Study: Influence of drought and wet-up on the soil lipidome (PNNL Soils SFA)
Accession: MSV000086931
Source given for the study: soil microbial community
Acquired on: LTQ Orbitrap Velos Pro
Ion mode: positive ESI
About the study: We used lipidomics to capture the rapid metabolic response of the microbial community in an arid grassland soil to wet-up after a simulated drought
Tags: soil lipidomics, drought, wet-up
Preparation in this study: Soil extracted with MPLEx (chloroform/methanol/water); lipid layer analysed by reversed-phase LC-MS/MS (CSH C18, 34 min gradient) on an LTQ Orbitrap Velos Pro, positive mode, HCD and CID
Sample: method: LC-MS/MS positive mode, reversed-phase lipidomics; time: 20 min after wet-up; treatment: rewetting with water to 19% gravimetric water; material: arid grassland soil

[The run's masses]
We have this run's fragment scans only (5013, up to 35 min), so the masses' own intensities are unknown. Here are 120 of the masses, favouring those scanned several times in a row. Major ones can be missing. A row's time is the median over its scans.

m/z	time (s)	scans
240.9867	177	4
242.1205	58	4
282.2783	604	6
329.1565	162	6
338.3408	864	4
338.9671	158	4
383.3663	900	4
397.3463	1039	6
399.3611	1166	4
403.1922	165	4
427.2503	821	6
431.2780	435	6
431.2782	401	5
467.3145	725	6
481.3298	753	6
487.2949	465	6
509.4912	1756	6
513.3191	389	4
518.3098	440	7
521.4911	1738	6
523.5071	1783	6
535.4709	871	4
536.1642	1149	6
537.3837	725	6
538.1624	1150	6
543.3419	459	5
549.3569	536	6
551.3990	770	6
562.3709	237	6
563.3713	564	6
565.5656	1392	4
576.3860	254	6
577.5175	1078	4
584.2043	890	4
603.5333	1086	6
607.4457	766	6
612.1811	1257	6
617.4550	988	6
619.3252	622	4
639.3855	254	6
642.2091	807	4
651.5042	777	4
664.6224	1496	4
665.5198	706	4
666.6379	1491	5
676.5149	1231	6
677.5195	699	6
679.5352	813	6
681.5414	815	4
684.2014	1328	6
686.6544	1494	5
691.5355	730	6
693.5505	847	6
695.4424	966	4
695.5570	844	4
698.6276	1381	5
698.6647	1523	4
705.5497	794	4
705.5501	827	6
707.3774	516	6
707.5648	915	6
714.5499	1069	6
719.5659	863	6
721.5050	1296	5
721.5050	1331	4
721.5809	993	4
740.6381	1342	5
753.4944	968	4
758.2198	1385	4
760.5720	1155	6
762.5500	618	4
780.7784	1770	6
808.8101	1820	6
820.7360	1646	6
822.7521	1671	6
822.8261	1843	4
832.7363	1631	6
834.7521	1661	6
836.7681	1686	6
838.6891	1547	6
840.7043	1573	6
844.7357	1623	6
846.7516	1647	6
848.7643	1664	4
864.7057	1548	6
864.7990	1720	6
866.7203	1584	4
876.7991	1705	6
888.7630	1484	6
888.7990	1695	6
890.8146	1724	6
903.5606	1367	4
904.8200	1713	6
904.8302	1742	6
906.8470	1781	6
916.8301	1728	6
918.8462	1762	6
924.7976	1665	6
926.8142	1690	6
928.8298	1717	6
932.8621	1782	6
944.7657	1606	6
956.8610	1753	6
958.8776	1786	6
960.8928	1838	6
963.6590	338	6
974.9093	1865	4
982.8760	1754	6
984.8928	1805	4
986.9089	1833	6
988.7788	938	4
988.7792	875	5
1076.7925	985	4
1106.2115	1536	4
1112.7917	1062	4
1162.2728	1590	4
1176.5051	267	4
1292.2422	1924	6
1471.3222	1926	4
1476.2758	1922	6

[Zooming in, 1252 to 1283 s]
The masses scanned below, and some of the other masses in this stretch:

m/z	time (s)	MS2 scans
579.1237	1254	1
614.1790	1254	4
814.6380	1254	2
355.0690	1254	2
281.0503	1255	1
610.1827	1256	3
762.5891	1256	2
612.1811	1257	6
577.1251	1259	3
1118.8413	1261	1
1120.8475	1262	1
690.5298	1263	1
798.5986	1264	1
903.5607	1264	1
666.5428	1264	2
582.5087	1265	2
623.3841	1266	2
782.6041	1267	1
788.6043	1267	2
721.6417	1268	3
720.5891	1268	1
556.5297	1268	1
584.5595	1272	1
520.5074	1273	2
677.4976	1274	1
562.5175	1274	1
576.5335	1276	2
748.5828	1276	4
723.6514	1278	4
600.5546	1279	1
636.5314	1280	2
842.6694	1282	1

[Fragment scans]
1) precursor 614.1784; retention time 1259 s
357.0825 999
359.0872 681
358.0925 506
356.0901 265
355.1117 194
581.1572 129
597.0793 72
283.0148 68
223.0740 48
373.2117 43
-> Tentative formulas, best first: C29H32N3O10S+, score 0.10. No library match.

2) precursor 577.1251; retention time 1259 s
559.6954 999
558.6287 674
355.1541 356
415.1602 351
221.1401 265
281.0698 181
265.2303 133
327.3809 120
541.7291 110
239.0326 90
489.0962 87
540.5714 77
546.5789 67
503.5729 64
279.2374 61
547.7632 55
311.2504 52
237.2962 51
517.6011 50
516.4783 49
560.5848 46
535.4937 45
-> Reads as siloxane background ion. A better scan would help confirm this.

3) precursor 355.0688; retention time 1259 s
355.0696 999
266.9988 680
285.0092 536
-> Reads as siloxane background ion.

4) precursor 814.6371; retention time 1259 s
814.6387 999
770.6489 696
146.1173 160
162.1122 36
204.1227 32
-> Precursor loses CO2 to 770.6489. Fragments with one fitting formula: 162.1122 C7H16NO3+, 146.1173 C7H16NO2+. No confident formula. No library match.

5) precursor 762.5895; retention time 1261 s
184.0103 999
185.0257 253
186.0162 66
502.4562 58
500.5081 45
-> Ion formula probably C42H83NO8P+. The selected precursor is its M+2 isotope peak.

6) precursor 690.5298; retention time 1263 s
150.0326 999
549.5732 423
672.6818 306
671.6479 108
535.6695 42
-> Reads as inorganic or metal-containing ion. A better scan would help confirm this.

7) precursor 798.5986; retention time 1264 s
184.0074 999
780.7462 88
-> Ion formula probably C45H85NO8P+. A better scan would help confirm this.

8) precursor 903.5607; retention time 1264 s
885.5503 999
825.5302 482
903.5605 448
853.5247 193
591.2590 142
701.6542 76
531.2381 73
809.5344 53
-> C55H75N4O7+; most likely C55H74N4O7 as [M+H]+. No structure assigned. Class: Tetrapyrroles and derivatives.
Peak formulas, by exact mass: m/z 903.5605 precursor; m/z 885.5503 C55H73N4O6+ loss of H2O; m/z 853.5247 C54H69N4O5+; m/z 825.5302 C53H69N4O4+ loss of C2H6O3; m/z 591.2590 C35H35N4O5+

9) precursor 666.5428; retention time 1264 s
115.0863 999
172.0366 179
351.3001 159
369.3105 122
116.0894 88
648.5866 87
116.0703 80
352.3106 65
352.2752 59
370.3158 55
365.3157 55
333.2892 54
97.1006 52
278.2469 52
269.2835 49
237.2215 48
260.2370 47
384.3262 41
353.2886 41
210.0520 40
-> Fragments with one fitting formula: 116.0703 C5H10NO2+, 115.0863 C5H11N2O+, 97.1006 C7H13+. No confident formula. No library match.

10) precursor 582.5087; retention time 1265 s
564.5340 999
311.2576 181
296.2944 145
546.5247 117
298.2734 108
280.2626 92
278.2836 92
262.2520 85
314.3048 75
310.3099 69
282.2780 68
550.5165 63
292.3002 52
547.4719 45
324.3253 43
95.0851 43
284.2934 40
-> Ion formula C35H68NO5+; adduct and structure open.

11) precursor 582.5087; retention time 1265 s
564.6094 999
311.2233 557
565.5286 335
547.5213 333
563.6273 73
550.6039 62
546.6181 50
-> Ion formula C35H68NO5+; adduct and structure open. A better scan would help confirm this. Some main peaks are unassigned, so the spectrum may be mixed.

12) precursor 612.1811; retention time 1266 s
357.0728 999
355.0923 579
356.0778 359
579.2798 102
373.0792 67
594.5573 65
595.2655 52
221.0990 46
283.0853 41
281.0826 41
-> Reads as siloxane background ion. A better scan would help confirm this.

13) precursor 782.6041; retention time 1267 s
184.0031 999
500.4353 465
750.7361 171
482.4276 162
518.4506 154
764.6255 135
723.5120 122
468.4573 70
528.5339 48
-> Likely the lipid PE 40:2 (C45H86NO8P, [M+H-H2O]+).
Peak formulas, by exact mass: m/z 528.5339 C33H70NO3+; m/z 468.4573 C33H58N+

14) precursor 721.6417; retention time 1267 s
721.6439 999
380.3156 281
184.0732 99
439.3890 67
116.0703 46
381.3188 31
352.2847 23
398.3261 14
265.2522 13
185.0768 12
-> Fragments with one fitting formula: 116.0703 C5H10NO2+. Tentative formulas, best first: C44H85N2O5+, score 0.33. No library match.

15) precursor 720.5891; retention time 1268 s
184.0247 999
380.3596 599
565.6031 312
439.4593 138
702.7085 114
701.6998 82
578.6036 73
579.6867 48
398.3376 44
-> Ion formula probably C40H83NO7P+. A better scan would help confirm this.

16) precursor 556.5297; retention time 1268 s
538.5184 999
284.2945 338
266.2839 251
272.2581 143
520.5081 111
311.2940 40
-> Likely the lipid Cer 34:0;O3 (C34H69NO4, [M+H]+).
Peak formulas, by exact mass: m/z 538.5184 C34H68NO3+ loss of H2O; m/z 520.5081 C34H66NO2+ loss of 2 H2O; m/z 311.2940 C20H39O2+; m/z 284.2945 C18H38NO+; m/z 272.2581 C16H34NO2+; m/z 266.2839 C18H36N+

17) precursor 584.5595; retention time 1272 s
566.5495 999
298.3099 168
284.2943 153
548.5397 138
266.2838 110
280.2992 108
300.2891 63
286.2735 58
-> Tentatively the lipid Cer 36:0;O3 (C36H73NO4, [M+H]+).
Peak formulas, by exact mass: m/z 566.5495 C36H72NO3+ loss of H2O; m/z 548.5397 C36H70NO2+ loss of 2 H2O; m/z 300.2891 C18H38NO2+; m/z 298.3099 C19H40NO+; m/z 286.2735 C17H36NO2+; m/z 284.2943 C18H38NO+; m/z 280.2992 C19H38N+; m/z 266.2838 C18H36N+

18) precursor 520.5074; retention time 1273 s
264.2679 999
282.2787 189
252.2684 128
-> ceramide; Cer 18:1;O2/16:0; C34H67NO3; [M+H-H2O]+.
Peak formulas, by exact mass: m/z 282.2787 C18H36NO+; m/z 264.2679 C18H34N+; m/z 252.2684 C17H34N+

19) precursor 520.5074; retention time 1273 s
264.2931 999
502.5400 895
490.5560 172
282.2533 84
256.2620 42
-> Ion formula C34H66NO2+; adduct and structure open. A better scan would help confirm this. Some main peaks are unassigned, so the spectrum may be mixed.

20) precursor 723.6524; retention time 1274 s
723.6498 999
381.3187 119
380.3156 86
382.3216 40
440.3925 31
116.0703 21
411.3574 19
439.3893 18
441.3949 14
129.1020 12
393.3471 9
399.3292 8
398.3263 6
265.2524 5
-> Fragments with one fitting formula: 129.1020 C6H13N2O+, 116.0703 C5H10NO2+. No confident formula. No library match.

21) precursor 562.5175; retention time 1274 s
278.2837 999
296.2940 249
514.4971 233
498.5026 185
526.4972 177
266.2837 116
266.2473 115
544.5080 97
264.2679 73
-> Tentatively the lipid Cer 36:3;O2 (C36H67NO3, [M+H]+).
Peak formulas, by exact mass: m/z 544.5080 C36H66NO2+ loss of H2O; m/z 526.4972 C36H64NO+ loss of 2 H2O; m/z 514.4971 C35H64NO+ loss of CH4O2; m/z 498.5026 C35H64N+ loss of CH2O2 + H2O; m/z 296.2940 C19H38NO+; m/z 278.2837 C19H36N+; m/z 266.2837 C18H36N+; m/z 266.2473 C17H32NO+; m/z 264.2679 C18H34N+

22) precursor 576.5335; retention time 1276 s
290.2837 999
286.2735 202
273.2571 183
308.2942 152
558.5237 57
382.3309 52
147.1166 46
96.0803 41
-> Likely the lipid Cer 37:3;O2 (C37H69NO3, [M+H]+).
Peak formulas, by exact mass: m/z 558.5237 C37H68NO2+ loss of H2O; m/z 382.3309 C23H44NO3+; m/z 308.2942 C20H38NO+; m/z 290.2837 C20H36N+; m/z 286.2735 C17H36NO2+; m/z 273.2571 C20H33+; m/z 147.1166 C11H15+; m/z 96.0803 C6H10N+

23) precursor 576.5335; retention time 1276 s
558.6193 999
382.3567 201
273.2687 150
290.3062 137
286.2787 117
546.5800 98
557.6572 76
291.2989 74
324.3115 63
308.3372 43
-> Ion formula C37H70NO3+; adduct and structure open. A better scan would help confirm this. Some main peaks are unassigned, so the spectrum may be mixed.

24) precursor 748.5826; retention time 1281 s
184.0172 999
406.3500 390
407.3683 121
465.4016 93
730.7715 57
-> Ion formula C41H83NO8P+; adduct and structure open. A better scan would help confirm this.

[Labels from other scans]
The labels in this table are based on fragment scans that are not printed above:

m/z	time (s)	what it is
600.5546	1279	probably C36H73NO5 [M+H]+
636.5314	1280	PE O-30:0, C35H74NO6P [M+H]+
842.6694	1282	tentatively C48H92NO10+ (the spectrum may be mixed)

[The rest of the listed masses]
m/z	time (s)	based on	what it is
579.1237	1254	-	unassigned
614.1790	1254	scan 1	unassigned
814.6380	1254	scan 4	unassigned
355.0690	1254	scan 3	probably a siloxane background ion
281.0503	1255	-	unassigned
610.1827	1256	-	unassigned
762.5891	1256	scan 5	perhaps an isotope peak of C42H83NO8P+
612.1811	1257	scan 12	probably a siloxane background ion
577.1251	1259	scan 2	probably a siloxane background ion
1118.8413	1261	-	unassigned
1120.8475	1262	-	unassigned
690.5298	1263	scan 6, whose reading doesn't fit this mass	unassigned
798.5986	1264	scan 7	tentatively C45H85NO8P+
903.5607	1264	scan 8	probably C55H74N4O7 [M+H]+
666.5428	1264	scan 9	unassigned
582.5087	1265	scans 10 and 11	probably C35H68NO5+
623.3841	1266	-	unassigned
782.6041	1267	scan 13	likely PE 40:2, C45H86NO8P [M+H-H2O]+
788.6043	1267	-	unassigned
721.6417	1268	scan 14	unassigned
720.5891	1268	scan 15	tentatively C40H83NO7P+
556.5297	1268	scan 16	likely Cer 34:0;O3, C34H69NO4 [M+H]+
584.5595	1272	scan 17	tentatively Cer 36:0;O3, C36H73NO4 [M+H]+
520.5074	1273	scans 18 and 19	Cer 18:1;O2/16:0, C34H67NO3 [M+H-H2O]+
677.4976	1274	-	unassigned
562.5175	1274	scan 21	tentatively Cer 36:3;O2, C36H67NO3 [M+H]+
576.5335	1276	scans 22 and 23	likely Cer 37:3;O2, C37H69NO3 [M+H]+
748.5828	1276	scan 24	probably C41H83NO8P+
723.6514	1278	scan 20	unassigned